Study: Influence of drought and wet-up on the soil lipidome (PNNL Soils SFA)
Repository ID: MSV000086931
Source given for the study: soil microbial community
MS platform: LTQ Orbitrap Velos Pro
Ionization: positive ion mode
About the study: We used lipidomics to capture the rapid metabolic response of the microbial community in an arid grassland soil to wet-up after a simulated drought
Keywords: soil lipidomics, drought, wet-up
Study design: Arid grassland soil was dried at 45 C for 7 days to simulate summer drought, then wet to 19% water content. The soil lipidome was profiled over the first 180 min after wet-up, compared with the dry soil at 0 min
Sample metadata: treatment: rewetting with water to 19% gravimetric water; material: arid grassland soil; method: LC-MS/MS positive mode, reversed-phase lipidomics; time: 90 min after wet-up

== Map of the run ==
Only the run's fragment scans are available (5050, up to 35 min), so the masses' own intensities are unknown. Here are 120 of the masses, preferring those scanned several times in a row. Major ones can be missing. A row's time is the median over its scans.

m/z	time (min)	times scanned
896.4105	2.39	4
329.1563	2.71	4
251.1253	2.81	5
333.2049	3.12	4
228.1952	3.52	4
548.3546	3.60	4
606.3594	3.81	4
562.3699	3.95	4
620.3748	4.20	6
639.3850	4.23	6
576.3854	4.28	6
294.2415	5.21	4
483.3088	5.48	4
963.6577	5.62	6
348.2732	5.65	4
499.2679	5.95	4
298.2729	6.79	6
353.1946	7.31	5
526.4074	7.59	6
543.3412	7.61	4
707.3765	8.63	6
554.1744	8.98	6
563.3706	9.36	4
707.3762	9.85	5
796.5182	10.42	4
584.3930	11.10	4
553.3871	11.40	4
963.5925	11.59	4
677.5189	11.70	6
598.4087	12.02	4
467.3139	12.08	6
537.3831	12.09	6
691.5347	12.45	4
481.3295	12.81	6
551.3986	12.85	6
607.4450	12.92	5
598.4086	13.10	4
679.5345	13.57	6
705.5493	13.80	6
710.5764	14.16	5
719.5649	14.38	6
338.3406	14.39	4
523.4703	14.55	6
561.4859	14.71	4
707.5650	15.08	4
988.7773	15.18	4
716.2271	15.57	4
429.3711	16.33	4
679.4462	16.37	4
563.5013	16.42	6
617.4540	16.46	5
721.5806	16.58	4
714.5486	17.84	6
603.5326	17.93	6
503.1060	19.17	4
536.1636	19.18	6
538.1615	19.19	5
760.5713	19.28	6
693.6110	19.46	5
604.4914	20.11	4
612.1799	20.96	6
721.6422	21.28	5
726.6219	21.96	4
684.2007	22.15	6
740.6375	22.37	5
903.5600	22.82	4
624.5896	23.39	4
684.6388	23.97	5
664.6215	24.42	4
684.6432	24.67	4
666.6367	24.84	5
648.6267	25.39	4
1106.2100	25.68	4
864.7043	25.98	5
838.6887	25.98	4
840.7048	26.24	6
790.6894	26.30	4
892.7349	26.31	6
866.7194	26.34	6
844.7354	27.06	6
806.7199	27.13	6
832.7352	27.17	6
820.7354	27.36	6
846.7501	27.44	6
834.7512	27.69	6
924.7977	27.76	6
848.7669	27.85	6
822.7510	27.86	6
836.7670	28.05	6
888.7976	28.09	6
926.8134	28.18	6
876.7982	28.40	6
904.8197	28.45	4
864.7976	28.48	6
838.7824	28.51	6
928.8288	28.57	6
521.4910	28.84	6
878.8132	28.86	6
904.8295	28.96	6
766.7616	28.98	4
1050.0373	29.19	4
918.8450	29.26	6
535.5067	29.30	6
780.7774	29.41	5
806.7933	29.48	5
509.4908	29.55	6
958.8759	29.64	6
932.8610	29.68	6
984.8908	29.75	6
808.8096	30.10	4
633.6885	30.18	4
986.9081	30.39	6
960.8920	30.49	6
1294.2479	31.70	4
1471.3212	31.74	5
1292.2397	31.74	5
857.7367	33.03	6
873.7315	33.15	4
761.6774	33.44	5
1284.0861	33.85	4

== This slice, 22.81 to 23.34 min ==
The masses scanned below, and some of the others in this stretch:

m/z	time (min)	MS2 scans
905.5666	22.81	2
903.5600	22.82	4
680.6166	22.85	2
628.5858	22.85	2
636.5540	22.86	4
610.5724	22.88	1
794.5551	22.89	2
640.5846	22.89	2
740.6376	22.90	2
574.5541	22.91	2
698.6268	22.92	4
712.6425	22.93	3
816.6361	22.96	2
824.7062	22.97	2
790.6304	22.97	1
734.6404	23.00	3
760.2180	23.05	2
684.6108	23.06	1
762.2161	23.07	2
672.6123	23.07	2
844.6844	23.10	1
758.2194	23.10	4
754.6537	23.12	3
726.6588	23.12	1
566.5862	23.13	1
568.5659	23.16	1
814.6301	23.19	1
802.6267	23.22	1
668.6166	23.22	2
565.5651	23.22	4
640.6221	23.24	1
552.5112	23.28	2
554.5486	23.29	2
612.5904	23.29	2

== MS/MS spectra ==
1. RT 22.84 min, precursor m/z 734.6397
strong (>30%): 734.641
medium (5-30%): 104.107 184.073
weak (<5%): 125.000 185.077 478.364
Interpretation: Tentatively the lipid PC O-34:0 (C42H88NO6P, [M+H]+). Confidence 0.57.
Annotated peaks: 734.641 = precursor; 184.073 = C5H15NO4P+; 104.107 = C5H14NO+

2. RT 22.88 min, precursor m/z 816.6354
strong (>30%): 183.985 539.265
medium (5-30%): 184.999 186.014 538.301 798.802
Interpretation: Best ion formula, uncertain: C46H89NO8P+. What was isolated is the M+2 isotope of that ion.

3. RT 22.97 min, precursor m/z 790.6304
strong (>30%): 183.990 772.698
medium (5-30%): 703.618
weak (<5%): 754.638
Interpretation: Ion formula C44H89NO8P+; adduct and structure open. This scan alone may not settle the call.

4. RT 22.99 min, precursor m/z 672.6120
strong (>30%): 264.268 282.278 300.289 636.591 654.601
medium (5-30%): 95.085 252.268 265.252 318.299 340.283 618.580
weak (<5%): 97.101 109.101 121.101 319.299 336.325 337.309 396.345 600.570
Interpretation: Tentatively the lipid Cer 40:0;O5 (C40H81NO6, [M+H]+). Confidence 0.68.
Annotated peaks: 654.601 = C40H80NO5+; 636.591 = C40H78NO4+; 618.580 = C40H76NO3+; 600.570 = C40H74NO2+; 340.283 = C20H38NO3+; 337.309 = C22H41O2+; 336.325 = C22H42NO+; 318.299 = C18H40NO3+; 300.289 = C18H38NO2+; 282.278 = C18H36NO+; 265.252 = C18H33O+; 264.268 = C18H34N+; 252.268 = C17H34N+; 109.101 = C8H13+; 95.085 = C7H11+

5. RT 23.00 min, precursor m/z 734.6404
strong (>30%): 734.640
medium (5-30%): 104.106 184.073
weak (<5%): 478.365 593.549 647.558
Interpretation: Tentatively the lipid PC O-34:0 (C42H88NO6P, [M+H]+). Confidence 0.57.
Annotated peaks: 734.640 = precursor; 478.365 = C25H53NO5P+; 184.073 = C5H15NO4P+; 104.106 = C5H14NO+

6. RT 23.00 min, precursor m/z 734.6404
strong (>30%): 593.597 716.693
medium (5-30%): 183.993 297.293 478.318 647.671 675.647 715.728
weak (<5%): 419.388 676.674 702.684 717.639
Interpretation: Best ion formula, uncertain: C42H89NO6P+. This scan alone may not settle the call.

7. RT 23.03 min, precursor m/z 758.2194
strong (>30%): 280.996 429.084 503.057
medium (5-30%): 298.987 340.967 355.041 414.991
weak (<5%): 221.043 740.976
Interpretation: Likely siloxane background ion. This scan alone may not settle the call. Confidence 0.93.

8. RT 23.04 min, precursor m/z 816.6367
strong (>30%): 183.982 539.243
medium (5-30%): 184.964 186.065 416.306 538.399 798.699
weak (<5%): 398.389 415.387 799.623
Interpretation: Best ion formula, uncertain: C46H89NO8P+. What was isolated is the M+2 isotope of that ion.

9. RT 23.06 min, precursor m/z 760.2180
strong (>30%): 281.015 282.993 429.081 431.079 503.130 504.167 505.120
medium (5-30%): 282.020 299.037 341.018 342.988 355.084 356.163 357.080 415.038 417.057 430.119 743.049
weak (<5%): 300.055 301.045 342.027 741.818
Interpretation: Likely siloxane background ion. This scan alone may not settle the call. Confidence 0.93.

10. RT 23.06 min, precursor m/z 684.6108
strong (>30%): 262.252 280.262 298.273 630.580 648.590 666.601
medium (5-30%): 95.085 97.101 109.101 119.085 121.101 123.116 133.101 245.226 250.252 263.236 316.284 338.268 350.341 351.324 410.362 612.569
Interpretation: Tentatively the lipid Cer 41:1;O5 (C41H81NO6, [M+H]+). Confidence 0.86.
Annotated peaks: 666.601 = C41H80NO5+; 648.590 = C41H78NO4+; 630.580 = C41H76NO3+; 612.569 = C41H74NO2+; 410.362 = C25H48NO3+; 351.324 = C23H43O2+; 350.341 = C23H44NO+; 338.268 = C20H36NO3+; 316.284 = C18H38NO3+; 298.273 = C18H36NO2+; 280.262 = C18H34NO+; 263.236 = C18H31O+; 262.252 = C18H32N+; 250.252 = C17H32N+; 245.226 = C18H29+; 133.101 = C10H13+; 123.116 = C9H15+; 121.101 = C9H13+; 119.085 = C9H11+; 109.101 = C8H13+; 97.101 = C7H13+; 95.085 = C7H11+

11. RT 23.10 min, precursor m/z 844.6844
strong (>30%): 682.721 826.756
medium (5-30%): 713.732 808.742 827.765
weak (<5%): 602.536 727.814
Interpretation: Best ion formula, uncertain: C48H94NO10+. This scan alone may not settle the call.

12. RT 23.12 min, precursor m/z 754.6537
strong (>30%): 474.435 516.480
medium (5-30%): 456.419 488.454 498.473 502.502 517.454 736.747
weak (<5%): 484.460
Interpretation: Ion formula C45H88NO7+; adduct and structure open. This scan alone may not settle the call.

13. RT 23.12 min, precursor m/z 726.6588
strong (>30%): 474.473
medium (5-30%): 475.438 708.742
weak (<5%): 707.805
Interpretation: Ion formula C44H88NO6+; adduct and structure open. This scan alone may not settle the call.

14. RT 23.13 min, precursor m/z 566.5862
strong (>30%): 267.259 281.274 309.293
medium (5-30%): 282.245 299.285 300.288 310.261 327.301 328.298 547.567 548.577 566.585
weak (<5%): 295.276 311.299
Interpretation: Best ion formula, uncertain: C37H76NO2+. This scan alone may not settle the call. Some main peaks are unassigned, so the spectrum may be mixed.

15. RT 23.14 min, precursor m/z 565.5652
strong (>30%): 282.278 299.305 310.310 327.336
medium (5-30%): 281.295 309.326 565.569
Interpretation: [M+H]+ of C36H72N2O2; probably N-[2-(hexadecanoylamino)ethyl]octadecanamide, CCCCCCCCCCCCCCCCCC(=O)NCCNC(=O)CCCCCCCCCCCCCCC or a near isomer. Confidence 0.73.
Annotated peaks: 565.569 = precursor; 327.336 = C20H43N2O+; 310.310 = C20H40NO+; 309.326 = C20H41N2+; 299.305 = C18H39N2O+; 282.278 = C18H36NO+; 281.295 = C18H37N2+

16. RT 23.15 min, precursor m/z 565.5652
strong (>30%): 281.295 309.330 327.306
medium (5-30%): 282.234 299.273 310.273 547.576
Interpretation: Ion formula C36H73N2O2+; adduct and structure open. This scan alone may not settle the call. Some main peaks are unassigned, so the spectrum may be mixed.

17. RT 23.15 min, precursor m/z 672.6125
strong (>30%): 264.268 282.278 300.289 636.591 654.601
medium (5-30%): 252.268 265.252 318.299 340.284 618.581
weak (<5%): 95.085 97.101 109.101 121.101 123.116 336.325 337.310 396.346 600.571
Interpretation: Tentatively the lipid Cer 40:0;O5 (C40H81NO6, [M+H]+). Confidence 0.68.
Annotated peaks: 654.601 = C40H80NO5+; 636.591 = C40H78NO4+; 618.581 = C40H76NO3+; 600.571 = C40H74NO2+; 340.284 = C20H38NO3+; 336.325 = C22H42NO+; 318.299 = C18H40NO3+; 300.289 = C18H38NO2+; 282.278 = C18H36NO+; 265.252 = C18H33O+; 264.268 = C18H34N+; 252.268 = C17H34N+; 109.101 = C8H13+; 95.085 = C7H11+

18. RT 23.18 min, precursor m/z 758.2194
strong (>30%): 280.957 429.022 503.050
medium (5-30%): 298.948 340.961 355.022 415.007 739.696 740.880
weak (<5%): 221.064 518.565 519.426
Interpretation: Likely siloxane background ion. This scan alone may not settle the call. Confidence 0.93.

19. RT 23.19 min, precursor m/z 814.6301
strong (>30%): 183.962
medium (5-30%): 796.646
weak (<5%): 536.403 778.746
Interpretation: Best ion formula, uncertain: C46H89NO8P+. This scan alone may not settle the call.

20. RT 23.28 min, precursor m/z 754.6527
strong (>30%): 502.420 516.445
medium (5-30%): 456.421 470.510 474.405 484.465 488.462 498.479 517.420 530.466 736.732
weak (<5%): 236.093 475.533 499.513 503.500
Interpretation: Ion formula C45H88NO7+; adduct and structure open. This scan alone may not settle the call.

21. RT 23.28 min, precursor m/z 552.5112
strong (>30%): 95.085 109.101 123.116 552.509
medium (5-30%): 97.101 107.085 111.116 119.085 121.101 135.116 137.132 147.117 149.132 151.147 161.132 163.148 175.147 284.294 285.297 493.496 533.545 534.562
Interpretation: Candidate ion formulas, none certain: C38H66NO+ 0.70. If right, neutral C38H65NO, [M+H]+. Under C38H66NO+: peaks explained: 284.294 C18H38NO+, 175.147 C13H19+, 163.148 C12H19+, 161.132 C12H17+, 151.147 C11H19+, 149.132 C11H17+, 147.117 C11H15+, 137.132 C10H17+, 135.116 C10H15+, 123.116 C9H15+, 121.101 C9H13+, 119.085 C9H11+, 111.116 C8H15+, 109.101 C8H13+, 107.085 C8H11+, 97.101 C7H13+, 95.085 C7H11+. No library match.

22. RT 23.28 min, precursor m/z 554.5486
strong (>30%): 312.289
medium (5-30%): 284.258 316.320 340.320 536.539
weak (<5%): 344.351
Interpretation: Tentatively the lipid Cer 35:0;O2 (C35H71NO3, [M+H]+). Confidence 0.66.
Annotated peaks: 536.539 = C35H70NO2+; 340.320 = C21H42NO2+; 316.320 = C19H42NO2+; 312.289 = C19H38NO2+; 284.258 = C17H34NO2+

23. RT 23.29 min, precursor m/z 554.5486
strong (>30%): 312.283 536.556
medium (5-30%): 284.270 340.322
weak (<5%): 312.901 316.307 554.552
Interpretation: Ion formula C35H72NO3+; adduct and structure open. This scan alone may not settle the call. Some main peaks are unassigned, so the spectrum may be mixed.

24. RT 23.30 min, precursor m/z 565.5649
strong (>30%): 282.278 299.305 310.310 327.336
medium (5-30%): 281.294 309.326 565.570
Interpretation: [M+H]+ of C36H72N2O2; probably N-[2-(hexadecanoylamino)ethyl]octadecanamide, CCCCCCCCCCCCCCCCCC(=O)NCCNC(=O)CCCCCCCCCCCCCCC or a near isomer. Confidence 0.73.
Annotated peaks: 565.570 = precursor; 327.336 = C20H43N2O+; 310.310 = C20H40NO+; 309.326 = C20H41N2+; 299.305 = C18H39N2O+; 282.278 = C18H36NO+; 281.294 = C18H37N2+

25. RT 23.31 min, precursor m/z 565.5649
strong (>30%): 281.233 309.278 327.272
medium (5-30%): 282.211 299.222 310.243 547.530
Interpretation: Tentatively N-[2-(hexadecanoylamino)ethyl]octadecanamide, CCCCCCCCCCCCCCCCCC(=O)NCCNC(=O)CCCCCCCCCCCCCCC or a related isomer (C36H72N2O2, [M+H]+). This scan alone may not settle the call. Confidence 0.68.
Annotated peaks: 309.278 = C20H37O2+

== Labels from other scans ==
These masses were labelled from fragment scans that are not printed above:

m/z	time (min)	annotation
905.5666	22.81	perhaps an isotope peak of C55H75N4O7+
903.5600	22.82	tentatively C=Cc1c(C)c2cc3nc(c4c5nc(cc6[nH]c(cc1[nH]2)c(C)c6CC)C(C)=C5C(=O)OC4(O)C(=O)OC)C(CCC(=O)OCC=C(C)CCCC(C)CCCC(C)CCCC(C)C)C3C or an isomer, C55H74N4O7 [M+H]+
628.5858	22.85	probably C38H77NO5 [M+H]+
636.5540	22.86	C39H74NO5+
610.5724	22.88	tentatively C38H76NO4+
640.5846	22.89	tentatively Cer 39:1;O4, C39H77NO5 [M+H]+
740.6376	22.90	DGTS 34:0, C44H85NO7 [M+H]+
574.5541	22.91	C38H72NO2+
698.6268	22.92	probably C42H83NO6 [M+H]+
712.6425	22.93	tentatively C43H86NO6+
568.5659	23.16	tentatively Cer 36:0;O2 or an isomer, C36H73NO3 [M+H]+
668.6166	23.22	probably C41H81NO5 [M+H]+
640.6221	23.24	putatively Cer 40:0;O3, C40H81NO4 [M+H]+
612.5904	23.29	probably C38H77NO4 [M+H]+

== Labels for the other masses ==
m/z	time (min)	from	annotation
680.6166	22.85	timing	probably [M+H-H2O]+ of the molecule that gives 698.6268 (C42H83NO6)
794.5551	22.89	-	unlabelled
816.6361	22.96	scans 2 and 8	perhaps an isotope peak of C46H89NO8P+
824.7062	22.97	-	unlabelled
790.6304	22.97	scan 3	probably C44H89NO8P+
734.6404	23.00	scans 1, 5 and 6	tentatively PC O-34:0, C42H88NO6P [M+H]+
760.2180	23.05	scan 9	probably a siloxane background ion
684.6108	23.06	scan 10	tentatively Cer 41:1;O5, C41H81NO6 [M+H]+
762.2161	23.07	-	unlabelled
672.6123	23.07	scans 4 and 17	tentatively Cer 40:0;O5, C40H81NO6 [M+H]+
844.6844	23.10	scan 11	tentatively C48H94NO10+
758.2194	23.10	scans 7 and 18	probably a siloxane background ion
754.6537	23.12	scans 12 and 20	probably C45H88NO7+
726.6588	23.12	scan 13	probably C44H88NO6+
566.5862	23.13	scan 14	tentatively C37H76NO2+ (the spectrum may be mixed)
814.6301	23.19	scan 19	tentatively C46H89NO8P+
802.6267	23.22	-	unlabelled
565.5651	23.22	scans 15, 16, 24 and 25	likely N-[2-(hexadecanoylamino)ethyl]octadecanamide or an isomer, C36H72N2O2 [M+H]+, usually a lab contaminant
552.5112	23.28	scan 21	unlabelled
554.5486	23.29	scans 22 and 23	tentatively Cer 35:0;O2, C35H71NO3 [M+H]+

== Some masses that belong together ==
- At 22.92 min, 2 masses probably come from one molecule, C42H83NO6: 698.6268 [M+H]+ and 680.6166 [M+H-H2O]+.